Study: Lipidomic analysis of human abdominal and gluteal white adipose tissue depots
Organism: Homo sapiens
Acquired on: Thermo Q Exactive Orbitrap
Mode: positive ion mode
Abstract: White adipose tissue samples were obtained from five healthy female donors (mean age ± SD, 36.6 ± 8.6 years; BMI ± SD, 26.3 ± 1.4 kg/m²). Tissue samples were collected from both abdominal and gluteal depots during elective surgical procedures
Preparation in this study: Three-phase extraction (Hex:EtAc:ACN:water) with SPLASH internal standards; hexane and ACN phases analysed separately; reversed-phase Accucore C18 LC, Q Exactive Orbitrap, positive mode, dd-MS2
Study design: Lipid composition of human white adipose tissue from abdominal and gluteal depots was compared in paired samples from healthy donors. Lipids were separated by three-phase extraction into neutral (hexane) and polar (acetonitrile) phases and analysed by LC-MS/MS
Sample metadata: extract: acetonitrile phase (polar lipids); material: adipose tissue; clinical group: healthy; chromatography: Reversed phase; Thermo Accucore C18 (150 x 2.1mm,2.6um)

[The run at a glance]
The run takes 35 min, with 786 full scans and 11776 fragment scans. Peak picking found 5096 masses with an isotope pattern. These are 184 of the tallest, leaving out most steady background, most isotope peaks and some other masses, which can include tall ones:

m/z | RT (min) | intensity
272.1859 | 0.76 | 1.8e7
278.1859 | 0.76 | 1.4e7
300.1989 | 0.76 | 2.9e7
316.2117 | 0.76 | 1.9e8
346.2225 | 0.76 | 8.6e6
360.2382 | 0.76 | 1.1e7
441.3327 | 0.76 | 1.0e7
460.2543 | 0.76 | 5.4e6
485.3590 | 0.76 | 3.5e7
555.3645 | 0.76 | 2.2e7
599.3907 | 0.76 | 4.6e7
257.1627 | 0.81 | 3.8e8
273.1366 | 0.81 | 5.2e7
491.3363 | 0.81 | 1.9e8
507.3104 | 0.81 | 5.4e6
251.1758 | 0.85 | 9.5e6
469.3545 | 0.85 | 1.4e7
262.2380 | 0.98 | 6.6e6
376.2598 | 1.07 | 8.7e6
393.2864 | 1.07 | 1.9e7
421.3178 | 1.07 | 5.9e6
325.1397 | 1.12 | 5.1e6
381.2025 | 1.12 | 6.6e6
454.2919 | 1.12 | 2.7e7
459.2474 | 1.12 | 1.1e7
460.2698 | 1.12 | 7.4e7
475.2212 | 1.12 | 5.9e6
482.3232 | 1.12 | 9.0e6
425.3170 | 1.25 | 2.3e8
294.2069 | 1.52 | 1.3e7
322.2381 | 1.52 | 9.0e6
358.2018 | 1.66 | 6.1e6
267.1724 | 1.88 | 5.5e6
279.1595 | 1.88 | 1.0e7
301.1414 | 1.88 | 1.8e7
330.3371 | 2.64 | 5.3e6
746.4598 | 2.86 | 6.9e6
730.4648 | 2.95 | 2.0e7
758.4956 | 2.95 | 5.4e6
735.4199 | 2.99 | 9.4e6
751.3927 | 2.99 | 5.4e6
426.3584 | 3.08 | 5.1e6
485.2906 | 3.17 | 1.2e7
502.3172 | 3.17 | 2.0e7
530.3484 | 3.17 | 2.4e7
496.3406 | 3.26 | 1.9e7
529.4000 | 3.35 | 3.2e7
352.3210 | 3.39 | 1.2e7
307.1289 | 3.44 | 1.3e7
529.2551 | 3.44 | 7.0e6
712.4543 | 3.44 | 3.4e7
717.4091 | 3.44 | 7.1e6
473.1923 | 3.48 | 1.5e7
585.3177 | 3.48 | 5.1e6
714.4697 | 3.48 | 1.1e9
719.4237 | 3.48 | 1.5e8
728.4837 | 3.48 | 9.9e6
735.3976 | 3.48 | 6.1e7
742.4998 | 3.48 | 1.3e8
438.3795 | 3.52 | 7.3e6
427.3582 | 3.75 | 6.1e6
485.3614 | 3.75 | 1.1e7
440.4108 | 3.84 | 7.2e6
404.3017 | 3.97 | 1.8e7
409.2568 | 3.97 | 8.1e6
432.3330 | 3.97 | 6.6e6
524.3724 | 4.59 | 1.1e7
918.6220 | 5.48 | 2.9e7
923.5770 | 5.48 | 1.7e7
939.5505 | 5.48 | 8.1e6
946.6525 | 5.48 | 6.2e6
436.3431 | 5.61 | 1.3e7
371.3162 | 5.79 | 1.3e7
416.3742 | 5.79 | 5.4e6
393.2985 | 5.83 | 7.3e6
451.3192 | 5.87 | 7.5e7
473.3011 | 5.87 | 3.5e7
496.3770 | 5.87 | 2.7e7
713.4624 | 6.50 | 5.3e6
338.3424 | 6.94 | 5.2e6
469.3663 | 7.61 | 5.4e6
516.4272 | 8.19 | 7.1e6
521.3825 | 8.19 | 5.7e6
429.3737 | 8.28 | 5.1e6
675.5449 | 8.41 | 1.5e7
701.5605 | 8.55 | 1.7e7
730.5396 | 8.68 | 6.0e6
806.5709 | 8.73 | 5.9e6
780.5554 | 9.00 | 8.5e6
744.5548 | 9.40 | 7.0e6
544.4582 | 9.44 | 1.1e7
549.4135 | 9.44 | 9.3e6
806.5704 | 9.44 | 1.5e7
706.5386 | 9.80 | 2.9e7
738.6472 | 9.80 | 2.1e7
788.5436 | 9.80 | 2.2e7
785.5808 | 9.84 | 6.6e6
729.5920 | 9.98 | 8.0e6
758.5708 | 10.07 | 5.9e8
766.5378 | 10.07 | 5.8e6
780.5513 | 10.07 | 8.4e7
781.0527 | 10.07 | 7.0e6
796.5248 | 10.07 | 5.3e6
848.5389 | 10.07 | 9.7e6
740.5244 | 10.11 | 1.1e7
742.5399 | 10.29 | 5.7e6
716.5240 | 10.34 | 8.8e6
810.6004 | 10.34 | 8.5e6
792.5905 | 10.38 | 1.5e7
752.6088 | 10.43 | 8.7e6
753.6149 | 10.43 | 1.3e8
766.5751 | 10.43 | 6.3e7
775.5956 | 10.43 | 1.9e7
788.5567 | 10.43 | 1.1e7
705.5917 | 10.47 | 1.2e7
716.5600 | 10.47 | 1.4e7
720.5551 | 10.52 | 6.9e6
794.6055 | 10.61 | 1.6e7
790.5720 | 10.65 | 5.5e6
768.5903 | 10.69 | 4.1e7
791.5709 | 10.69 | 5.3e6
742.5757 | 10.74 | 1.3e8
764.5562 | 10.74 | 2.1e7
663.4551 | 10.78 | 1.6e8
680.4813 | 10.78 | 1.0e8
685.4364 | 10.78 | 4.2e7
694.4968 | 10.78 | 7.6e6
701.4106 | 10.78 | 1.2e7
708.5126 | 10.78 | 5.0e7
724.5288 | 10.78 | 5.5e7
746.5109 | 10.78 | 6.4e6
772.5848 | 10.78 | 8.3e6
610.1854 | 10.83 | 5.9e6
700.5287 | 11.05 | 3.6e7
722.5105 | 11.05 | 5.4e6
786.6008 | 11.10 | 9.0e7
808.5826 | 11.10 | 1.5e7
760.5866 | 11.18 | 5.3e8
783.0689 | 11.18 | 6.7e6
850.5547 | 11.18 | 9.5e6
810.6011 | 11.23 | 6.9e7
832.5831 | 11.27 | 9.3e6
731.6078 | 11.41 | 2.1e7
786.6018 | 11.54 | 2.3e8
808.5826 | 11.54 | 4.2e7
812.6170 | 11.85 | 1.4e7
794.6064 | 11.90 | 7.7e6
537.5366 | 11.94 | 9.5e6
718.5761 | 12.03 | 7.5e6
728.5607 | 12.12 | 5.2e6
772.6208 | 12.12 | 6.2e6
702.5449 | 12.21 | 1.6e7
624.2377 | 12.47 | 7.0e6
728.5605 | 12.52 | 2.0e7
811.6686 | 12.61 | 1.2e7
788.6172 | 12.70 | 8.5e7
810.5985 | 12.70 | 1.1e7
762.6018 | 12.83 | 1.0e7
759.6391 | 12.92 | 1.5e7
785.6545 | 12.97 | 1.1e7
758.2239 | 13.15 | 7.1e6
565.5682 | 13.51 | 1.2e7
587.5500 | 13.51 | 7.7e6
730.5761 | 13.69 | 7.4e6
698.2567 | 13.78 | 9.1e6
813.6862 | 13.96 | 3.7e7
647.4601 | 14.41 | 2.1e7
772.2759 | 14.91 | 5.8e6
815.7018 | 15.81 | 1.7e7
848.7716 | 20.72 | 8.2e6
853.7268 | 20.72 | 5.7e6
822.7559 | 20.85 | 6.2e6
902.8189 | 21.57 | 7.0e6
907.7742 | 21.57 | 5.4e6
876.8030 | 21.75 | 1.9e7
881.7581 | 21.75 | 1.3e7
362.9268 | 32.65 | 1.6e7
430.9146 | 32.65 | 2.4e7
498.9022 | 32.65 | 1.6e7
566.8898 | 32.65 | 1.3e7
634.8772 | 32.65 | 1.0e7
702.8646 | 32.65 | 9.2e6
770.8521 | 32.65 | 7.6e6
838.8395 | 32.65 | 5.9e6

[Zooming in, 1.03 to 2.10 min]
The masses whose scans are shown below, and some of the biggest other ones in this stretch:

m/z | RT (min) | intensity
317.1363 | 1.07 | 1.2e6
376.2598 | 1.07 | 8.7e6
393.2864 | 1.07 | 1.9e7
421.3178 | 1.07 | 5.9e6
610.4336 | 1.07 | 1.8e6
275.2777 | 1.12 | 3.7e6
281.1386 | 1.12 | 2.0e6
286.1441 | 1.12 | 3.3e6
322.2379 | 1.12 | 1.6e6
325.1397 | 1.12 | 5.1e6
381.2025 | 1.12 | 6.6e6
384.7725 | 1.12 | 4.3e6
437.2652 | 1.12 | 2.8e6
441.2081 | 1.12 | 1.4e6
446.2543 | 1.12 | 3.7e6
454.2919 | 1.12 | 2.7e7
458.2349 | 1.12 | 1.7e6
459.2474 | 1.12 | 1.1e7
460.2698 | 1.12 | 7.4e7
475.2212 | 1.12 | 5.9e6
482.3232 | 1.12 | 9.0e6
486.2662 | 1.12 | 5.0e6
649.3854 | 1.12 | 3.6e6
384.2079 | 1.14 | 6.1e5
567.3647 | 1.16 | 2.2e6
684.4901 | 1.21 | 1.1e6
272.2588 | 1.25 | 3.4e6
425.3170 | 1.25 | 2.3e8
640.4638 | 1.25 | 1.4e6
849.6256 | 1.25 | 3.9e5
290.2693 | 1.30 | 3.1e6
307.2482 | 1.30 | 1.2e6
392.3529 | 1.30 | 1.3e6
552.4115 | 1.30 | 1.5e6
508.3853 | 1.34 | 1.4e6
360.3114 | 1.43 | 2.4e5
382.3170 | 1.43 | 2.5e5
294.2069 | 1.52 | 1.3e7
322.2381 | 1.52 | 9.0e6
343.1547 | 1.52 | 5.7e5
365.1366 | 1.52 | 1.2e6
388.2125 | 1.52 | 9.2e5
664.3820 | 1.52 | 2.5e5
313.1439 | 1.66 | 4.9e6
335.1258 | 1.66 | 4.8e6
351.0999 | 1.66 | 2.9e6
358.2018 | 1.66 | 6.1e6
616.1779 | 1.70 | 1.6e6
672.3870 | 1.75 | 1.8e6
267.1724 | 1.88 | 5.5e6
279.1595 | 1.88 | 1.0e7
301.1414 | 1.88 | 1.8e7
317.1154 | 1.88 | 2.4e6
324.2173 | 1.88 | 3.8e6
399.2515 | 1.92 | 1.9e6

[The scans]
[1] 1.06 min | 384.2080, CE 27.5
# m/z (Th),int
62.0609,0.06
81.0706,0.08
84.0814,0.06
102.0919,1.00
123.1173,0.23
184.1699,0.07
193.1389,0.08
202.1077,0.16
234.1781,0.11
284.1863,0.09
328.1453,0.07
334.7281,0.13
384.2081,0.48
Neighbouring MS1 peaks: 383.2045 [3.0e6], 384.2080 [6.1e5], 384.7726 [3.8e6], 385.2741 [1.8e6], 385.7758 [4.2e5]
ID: Ion formula C18H32NaO7+; adduct and structure open. What was isolated is the M+1 isotope of that ion.

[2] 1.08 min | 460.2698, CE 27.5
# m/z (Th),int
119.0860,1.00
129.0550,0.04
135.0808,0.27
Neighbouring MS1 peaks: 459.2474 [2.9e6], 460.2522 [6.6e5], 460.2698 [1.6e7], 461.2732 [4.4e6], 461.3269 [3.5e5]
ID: Tentative formulas, best first: C26H38NO6+, score 0.85. Under C26H38NO6+: fragments: 135.0808 C9H11O+, 129.0550 C6H9O3+, 119.0860 C9H11+. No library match.

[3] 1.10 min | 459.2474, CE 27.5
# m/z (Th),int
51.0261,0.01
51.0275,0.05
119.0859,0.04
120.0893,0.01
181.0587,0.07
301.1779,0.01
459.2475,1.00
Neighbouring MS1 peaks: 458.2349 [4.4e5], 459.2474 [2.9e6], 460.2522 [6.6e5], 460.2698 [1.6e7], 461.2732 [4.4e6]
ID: C23H36N2NaO6+; most likely C23H36N2O6 as [M+Na]+. No structure assigned. Confidence 0.78.
Annotated peaks: 119.0859 C9H11+; 181.0587 C6H10N2NaO3+; 301.1779 C17H26NaO3+; 459.2475 C23H36N2NaO6+ precursor

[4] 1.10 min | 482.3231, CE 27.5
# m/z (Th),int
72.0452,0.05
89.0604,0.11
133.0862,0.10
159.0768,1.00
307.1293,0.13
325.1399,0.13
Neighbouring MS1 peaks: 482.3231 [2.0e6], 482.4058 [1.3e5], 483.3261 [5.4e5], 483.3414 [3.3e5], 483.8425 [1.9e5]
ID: Tentative formulas, best first: C25H44N3O6+, score 0.60. If right, neutral C25H43N3O6, [M+H]+. Under C25H44N3O6+: fragment formulas: 325.1399 C15H21N2O6+, 159.0768 C6H11N2O3+, 72.0452 C3H6NO+. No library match.

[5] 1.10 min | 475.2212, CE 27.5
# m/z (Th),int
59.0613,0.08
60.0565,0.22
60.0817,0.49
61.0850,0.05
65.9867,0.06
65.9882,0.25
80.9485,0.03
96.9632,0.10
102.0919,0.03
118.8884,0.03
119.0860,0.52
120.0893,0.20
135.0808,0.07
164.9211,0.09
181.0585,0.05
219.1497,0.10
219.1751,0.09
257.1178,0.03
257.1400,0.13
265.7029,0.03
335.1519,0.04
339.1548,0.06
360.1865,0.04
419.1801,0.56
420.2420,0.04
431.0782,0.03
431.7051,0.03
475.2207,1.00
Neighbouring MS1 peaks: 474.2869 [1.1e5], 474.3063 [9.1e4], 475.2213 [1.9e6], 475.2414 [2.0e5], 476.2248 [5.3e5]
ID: Appears at about the same time as scan 3, and the two masses fit one molecule, C23H36N2O6, as [M+Na]+ there and [M+K]+ here. So this ion is probably C23H36KN2O6+.
Annotated peaks: 59.0613 C2H7N2+; 60.0817 C3H10N+; 102.0919 C5H12NO+; 119.0860 C9H11+; 135.0808 C9H11O+; 219.1497 C13H19N2O+; 219.1751 C15H23O+; 257.1178 C16H17O3+; 257.1400 C13H21O5+; 475.2207 C23H36KN2O6+ precursor

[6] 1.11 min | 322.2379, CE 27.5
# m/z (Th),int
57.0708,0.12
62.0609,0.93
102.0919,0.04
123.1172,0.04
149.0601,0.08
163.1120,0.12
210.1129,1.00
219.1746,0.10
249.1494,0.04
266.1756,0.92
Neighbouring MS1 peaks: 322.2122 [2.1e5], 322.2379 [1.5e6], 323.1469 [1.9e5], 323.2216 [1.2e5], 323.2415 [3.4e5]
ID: Tentatively CC(C)(C)c1cc(CCC(=O)NCCO)cc(C(C)(C)C)c1O or a related isomer (C19H31NO3, [M+H]+). Confidence 0.51.
Annotated peaks: 57.0708 C4H9+; 62.0609 C2H8NO+; 102.0919 C5H12NO+; 123.1172 C9H15+; 149.0601 C9H9O2+; 163.1120 C11H15O+; 210.1129 C11H16NO3+; 219.1746 C15H23O+; 249.1494 C15H21O3+ (C4H11N lost); 266.1756 C15H24NO3+ (C4H8 lost)
Candidates for C19H31NO3 [M+H]+, with the chance of each: CC(C)(C)c1cc(CCC(=O)NCCO)cc(C(C)(C)C)c1O, p=0.40; CC(C)(C)c1cc(CCC(=O)OCCN)cc(C(C)(C)C)c1O (in silico), p=0.05; other, p=0.55

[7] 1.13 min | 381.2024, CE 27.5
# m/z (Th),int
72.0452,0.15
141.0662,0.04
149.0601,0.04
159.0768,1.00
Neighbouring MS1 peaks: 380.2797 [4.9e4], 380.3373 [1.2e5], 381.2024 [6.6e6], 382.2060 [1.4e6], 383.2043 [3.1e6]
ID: C19H29N2O6+; most likely C19H28N2O6 as [M+H]+. No structure assigned. Confidence 0.77.
Annotated peaks: 72.0452 C3H6NO+; 141.0662 C6H9N2O2+; 149.0601 C9H9O2+; 159.0768 C6H11N2O3+

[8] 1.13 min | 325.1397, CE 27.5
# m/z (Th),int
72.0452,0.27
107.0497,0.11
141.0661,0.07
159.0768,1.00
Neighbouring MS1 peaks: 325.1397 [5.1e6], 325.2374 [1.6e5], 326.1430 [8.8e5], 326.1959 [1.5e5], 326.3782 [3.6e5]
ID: C15H21N2O6+; most likely C15H20N2O6 as [M+H]+. No structure assigned. Confidence 0.85.
Annotated peaks: 72.0452 C3H6NO+; 107.0497 C7H7O+; 141.0661 C6H9N2O2+; 159.0768 C6H11N2O3+

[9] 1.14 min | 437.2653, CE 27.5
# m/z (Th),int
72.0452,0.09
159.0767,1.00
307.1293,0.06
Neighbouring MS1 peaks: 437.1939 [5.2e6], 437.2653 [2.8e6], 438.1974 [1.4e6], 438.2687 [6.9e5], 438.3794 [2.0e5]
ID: Appears at about the same time as scan 3, and the two masses fit one molecule, C23H36N2O6, as [M+Na]+ there and [M+H]+ here. The ion is then C23H37N2O6+.
Annotated peaks: 72.0452 C3H6NO+; 159.0767 C6H11N2O3+; 307.1293 C15H19N2O5+
Candidates for C23H36N2O6 [M+H]+, with the chance of each: CC(C)(C)c1cc(CCC(=O)OCCNC(=O)C(=O)NCCO)cc(C(C)(C)C)c1O (in silico), p=0.20; other, p=0.80

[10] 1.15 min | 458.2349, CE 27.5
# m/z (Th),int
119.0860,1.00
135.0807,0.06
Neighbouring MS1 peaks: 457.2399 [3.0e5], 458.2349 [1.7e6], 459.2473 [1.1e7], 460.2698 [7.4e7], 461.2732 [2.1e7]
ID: Fragments with one fitting formula: 135.0807 C9H11O+, 119.0860 C9H11+. No confident formula. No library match.

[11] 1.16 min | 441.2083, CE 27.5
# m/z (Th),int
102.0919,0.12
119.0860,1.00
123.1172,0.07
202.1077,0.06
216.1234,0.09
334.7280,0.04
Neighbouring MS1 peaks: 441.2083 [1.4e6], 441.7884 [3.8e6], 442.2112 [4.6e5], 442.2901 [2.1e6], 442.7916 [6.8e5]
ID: Tentative formulas, best first: C17H33N2O11+, score 0.75. If right, neutral C17H32N2O11, [M+H]+. Under C17H33N2O11+: assigned product ions: 216.1234 C10H18NO4+, 202.1077 C9H16NO4+, 123.1172 C9H15+, 119.0860 C9H11+, 102.0919 C5H12NO+. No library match.

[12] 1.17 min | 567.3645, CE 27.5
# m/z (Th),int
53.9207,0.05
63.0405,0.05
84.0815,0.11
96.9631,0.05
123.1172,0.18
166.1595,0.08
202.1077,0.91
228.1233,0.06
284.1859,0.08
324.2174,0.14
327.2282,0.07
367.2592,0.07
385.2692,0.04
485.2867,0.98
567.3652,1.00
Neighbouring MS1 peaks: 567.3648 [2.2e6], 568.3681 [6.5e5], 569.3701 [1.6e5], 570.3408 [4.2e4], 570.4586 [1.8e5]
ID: C30H51N2O8+; most likely C30H50N2O8 as [M+H]+. No structure assigned. Confidence 0.74.
Annotated peaks: 84.0815 C5H10N+; 123.1172 C9H15+; 166.1595 C11H20N+; 202.1077 C9H16NO4+; 228.1233 C11H18NO4+; 284.1859 C15H26NO4+; 324.2174 C18H30NO4+; 327.2282 C17H31N2O4+; 367.2592 C20H35N2O4+; 485.2867 C24H41N2O8+ (C6H10 lost); 567.3652 C30H51N2O8+ precursor

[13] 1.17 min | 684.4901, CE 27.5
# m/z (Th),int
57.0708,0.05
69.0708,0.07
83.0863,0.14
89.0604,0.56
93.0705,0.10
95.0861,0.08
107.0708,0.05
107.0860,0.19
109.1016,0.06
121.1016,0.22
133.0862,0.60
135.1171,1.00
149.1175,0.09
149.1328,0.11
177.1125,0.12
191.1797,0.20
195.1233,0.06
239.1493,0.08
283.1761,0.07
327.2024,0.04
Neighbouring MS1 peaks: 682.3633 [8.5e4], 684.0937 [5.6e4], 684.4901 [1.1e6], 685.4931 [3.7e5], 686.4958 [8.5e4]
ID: C34H70NO12+; most likely C34H66O12 as [M+NH4]+. No structure assigned. Confidence 0.70.
Annotated peaks: 57.0708 C4H9+; 69.0708 C5H9+; 83.0863 C6H11+; 89.0604 C4H9O2+; 93.0705 C7H9+; 95.0861 C7H11+; 107.0708 C4H11O3+; 107.0860 C8H11+; 109.1016 C8H13+; 121.1016 C9H13+; 133.0862 C6H13O3+; 135.1171 C10H15+; 149.1175 C7H17O3+; 149.1328 C11H17+; 177.1125 C8H17O4+; 191.1797 C14H23+; 195.1233 C8H19O5+; 239.1493 C10H23O6+; 283.1761 C12H27O7+; 327.2024 C14H31O8+
Candidates for C34H66O12 [M+NH4]+, with the chance of each: CC(C)CC(C)(C#CC(C)(CC(C)C)OCCOCCOCCOCCOCCO)OCCOCCOCCOCCOCCO, p=0.35; other, p=0.65

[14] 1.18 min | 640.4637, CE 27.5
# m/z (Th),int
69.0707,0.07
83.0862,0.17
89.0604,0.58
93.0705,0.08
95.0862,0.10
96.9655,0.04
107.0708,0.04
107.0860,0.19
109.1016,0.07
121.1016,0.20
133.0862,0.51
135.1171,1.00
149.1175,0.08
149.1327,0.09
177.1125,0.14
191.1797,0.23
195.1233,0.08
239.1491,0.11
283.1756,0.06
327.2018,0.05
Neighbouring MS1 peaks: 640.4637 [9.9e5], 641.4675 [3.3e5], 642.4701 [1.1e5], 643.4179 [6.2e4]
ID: Best ion formula, uncertain: C32H66NO11+. This spectrum alone may not be enough to confirm it. Confidence 0.79.
Annotated peaks: 69.0707 C5H9+; 83.0862 C6H11+; 89.0604 C4H9O2+; 93.0705 C7H9+; 95.0862 C7H11+; 107.0708 C4H11O3+; 107.0860 C8H11+; 109.1016 C8H13+; 121.1016 C9H13+; 133.0862 C6H13O3+; 135.1171 C10H15+; 149.1175 C7H17O3+; 149.1327 C11H17+; 177.1125 C8H17O4+; 191.1797 C14H23+; 195.1233 C8H19O5+; 239.1491 C10H23O6+; 283.1756 C12H27O7+; 327.2018 C14H31O8+

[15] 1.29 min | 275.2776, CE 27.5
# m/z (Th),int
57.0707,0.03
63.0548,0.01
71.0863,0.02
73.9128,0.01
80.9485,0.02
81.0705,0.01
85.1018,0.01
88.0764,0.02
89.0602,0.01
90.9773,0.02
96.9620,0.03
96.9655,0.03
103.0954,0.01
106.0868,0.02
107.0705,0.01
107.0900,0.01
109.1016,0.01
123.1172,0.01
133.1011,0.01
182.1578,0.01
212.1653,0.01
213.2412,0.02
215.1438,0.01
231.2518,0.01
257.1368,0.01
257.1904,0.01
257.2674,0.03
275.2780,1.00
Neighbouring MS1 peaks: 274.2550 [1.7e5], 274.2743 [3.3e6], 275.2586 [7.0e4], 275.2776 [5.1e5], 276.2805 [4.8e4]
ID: Ion formula C16H36NO2+; adduct and structure open. What was isolated is the M+1 isotope of that ion.

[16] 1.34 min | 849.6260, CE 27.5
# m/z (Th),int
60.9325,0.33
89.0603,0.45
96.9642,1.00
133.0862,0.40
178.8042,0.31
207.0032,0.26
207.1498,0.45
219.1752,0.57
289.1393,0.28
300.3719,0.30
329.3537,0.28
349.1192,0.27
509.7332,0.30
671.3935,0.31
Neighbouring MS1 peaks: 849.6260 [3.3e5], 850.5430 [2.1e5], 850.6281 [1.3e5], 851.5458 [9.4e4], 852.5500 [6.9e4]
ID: Best ion formula, uncertain: C54H81N4O4+. This ion alone may not settle the call. Much of the strong signal is not assigned to this ion.

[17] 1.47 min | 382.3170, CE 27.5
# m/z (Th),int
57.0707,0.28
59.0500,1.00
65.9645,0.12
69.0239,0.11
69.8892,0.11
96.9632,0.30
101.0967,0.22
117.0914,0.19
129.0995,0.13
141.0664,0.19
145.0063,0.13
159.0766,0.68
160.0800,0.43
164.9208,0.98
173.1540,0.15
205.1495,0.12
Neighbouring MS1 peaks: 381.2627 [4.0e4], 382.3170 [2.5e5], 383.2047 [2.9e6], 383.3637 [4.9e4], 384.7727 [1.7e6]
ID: Fragments with one fitting formula: 173.1540 C10H21O2+, 159.0766 C6H11N2O3+, 141.0664 C6H9N2O2+, 117.0914 C6H13O2+, 101.0967 C6H13O+. No confident formula. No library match.

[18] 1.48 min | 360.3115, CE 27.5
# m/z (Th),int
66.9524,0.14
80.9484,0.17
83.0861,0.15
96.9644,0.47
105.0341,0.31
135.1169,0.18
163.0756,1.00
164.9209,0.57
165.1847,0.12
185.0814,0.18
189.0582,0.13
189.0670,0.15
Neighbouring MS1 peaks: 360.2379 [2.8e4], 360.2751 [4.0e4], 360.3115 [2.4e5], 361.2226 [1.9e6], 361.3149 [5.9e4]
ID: Best ion formula, uncertain: C20H42NO4+. This ion alone may not settle the call.

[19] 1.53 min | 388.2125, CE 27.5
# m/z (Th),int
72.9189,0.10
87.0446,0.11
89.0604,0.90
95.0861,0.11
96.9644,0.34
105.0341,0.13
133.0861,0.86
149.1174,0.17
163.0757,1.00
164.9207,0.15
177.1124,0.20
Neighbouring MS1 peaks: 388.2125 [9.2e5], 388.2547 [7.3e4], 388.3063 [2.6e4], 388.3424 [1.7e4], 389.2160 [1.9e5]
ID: Best ion formula, uncertain: C22H30NO5+. Confidence 0.60.
Annotated peaks: 87.0446 C4H7O2+; 95.0861 C7H11+; 105.0341 C7H5O+; 149.1174 C7H17O3+; 163.0757 C10H11O2+

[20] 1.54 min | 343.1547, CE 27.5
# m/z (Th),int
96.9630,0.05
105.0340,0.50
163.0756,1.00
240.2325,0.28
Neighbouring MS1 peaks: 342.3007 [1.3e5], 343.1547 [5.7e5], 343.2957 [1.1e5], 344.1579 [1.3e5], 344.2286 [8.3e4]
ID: Ion formula C20H23O5+; adduct and structure open. Confidence 1.00. Likely class: Benzene and substituted derivatives.
Annotated peaks: 105.0340 C7H5O+; 163.0756 C10H11O2+

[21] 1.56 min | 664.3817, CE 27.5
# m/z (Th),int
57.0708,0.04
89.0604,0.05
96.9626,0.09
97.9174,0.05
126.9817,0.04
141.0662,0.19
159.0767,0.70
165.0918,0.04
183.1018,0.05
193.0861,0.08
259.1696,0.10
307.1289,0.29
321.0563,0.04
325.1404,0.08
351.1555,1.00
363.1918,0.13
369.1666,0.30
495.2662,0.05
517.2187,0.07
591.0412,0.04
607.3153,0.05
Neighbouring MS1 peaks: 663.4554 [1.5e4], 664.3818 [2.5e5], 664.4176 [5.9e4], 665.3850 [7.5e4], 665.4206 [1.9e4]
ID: Fragments with one fitting formula: 159.0767 C6H11N2O3+, 141.0662 C6H9N2O2+. Tentative formulas, best first: C34H54N3O10+, score 0.48. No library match.

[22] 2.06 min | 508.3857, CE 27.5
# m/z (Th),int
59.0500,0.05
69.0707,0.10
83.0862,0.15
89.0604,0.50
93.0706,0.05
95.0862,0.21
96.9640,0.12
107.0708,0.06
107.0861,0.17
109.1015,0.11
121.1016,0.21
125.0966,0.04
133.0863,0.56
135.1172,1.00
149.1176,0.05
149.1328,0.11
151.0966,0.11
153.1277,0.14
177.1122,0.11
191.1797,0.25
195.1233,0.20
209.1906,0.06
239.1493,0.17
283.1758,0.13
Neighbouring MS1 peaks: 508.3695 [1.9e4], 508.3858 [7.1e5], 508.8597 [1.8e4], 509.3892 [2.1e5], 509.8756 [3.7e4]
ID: C26H54NO8+; most likely C26H50O8 as [M+NH4]+. No structure assigned. Confidence 0.77.
Annotated peaks: 59.0500 C3H7O+; 69.0707 C5H9+; 83.0862 C6H11+; 89.0604 C4H9O2+; 93.0706 C7H9+; 95.0862 C7H11+; 107.0708 C4H11O3+; 107.0861 C8H11+; 109.1015 C8H13+; 121.1016 C9H13+; 125.0966 C8H13O+; 133.0863 C6H13O3+; 135.1172 C10H15+; 149.1176 C7H17O3+; 149.1328 C11H17+; 151.0966 C6H15O4+; 153.1277 C10H17O+; 177.1122 C8H17O4+; 191.1797 C14H23+; 195.1233 C8H19O5+; 209.1906 C14H25O+; 239.1493 C10H23O6+; 283.1758 C12H27O7+

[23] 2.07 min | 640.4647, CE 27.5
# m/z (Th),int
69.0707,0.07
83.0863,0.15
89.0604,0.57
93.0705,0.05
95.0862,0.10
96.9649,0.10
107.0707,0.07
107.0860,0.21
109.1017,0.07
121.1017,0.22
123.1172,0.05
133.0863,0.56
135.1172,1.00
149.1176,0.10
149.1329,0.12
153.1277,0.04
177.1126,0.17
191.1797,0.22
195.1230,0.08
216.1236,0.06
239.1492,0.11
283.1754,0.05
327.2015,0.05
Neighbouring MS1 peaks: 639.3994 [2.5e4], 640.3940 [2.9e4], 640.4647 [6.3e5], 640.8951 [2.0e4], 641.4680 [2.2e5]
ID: Best ion formula, uncertain: C32H66NO11+. This spectrum alone may not be enough to confirm it. Confidence 0.79.
Annotated peaks: 69.0707 C5H9+; 83.0863 C6H11+; 89.0604 C4H9O2+; 93.0705 C7H9+; 95.0862 C7H11+; 107.0707 C4H11O3+; 107.0860 C8H11+; 109.1017 C8H13+; 121.1017 C9H13+; 123.1172 C9H15+; 133.0863 C6H13O3+; 135.1172 C10H15+; 149.1176 C7H17O3+; 149.1329 C11H17+; 153.1277 C10H17O+; 177.1126 C8H17O4+; 191.1797 C14H23+; 195.1230 C8H19O5+; 216.1236 C10H18NO4+; 239.1492 C10H23O6+; 283.1754 C12H27O7+; 327.2015 C14H31O8+

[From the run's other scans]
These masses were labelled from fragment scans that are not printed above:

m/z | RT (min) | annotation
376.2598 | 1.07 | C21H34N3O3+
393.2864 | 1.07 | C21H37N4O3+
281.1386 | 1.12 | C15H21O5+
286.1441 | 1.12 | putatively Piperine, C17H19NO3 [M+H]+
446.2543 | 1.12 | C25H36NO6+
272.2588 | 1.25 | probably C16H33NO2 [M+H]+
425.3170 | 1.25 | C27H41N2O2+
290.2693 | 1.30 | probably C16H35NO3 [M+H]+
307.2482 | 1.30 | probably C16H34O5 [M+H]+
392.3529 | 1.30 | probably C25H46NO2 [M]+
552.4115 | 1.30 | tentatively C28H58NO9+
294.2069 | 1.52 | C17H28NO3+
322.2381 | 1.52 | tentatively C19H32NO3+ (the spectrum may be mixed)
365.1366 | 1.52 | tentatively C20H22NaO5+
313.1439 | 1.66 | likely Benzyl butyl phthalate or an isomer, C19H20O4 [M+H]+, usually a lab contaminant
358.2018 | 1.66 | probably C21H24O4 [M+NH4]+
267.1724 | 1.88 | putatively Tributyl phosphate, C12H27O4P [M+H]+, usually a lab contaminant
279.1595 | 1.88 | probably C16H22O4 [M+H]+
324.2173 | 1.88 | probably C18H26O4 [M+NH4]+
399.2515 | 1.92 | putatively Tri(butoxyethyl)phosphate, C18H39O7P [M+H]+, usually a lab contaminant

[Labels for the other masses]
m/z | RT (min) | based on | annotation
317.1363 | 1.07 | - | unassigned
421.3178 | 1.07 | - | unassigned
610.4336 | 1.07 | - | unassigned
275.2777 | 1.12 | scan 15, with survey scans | probably an isotope peak of 274.2744
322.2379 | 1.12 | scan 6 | tentatively CC(C)(C)c1cc(CCC(=O)NCCO)cc(C(C)(C)C)c1O or an isomer, C19H31NO3 [M+H]+, usually a lab contaminant
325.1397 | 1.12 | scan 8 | probably C15H20N2O6 [M+H]+
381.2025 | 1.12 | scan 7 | probably C19H28N2O6 [M+H]+
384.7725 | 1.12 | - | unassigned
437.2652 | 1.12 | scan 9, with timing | probably [M+H]+ of the molecule that gives 459.2474 (C23H36N2O6)
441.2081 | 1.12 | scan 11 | unassigned
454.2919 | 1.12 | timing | probably [M+NH4]+ of the molecule that gives 459.2474 (C23H36N2O6)
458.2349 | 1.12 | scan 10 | unassigned
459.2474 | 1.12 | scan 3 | probably C23H36N2O6 [M+Na]+
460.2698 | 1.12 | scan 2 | unassigned
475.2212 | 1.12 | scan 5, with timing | probably [M+K]+ of the molecule that gives 459.2474 (C23H36N2O6)
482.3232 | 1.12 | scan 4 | unassigned
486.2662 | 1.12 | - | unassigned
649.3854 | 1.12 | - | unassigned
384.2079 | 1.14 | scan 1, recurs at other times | perhaps an isotope peak of C18H32NaO7+ (perhaps background, or a peak's tail)
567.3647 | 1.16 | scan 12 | probably C30H50N2O8 [M+H]+
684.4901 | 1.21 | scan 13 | probably C34H66O12 [M+NH4]+
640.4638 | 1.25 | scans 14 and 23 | tentatively C32H66NO11+
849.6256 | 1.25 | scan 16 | tentatively C54H81N4O4+ (the spectrum may be mixed)
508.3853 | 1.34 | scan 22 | probably C26H50O8 [M+NH4]+
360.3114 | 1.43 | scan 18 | tentatively C20H42NO4+
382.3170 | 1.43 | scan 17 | unassigned
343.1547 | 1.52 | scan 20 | C20H23O5+
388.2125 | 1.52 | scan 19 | tentatively C22H30NO5+
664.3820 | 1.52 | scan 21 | unassigned
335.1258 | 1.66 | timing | probably [M+Na]+ of the molecule that gives 313.1439 (likely Benzyl butyl phthalate or an isomer), usually a lab contaminant
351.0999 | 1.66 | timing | probably [M+K]+ of the molecule that gives 313.1439 (likely Benzyl butyl phthalate or an isomer), usually a lab contaminant
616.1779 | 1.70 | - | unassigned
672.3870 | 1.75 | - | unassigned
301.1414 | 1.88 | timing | probably [M+Na]+ of the molecule that gives 279.1595 (C16H22O4)
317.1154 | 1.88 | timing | probably [M+K]+ of the molecule that gives 279.1595 (C16H22O4)

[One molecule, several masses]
- At 1.12 min, 4 masses probably come from one molecule, C23H36N2O6: 459.2474 [M+Na]+, 437.2652 [M+H]+, 454.2919 [M+NH4]+ and 475.2212 [M+K]+.
- At 1.66 min, 3 masses probably come from one molecule, likely Benzyl butyl phthalate or an isomer (C19H20O4), usually a lab contaminant: 313.1439 [M+H]+, 335.1258 [M+Na]+ and 351.0999 [M+K]+.
- At 1.88 min, 3 masses probably come from one molecule, C16H22O4: 279.1595 [M+H]+, 301.1414 [M+Na]+ and 317.1154 [M+K]+.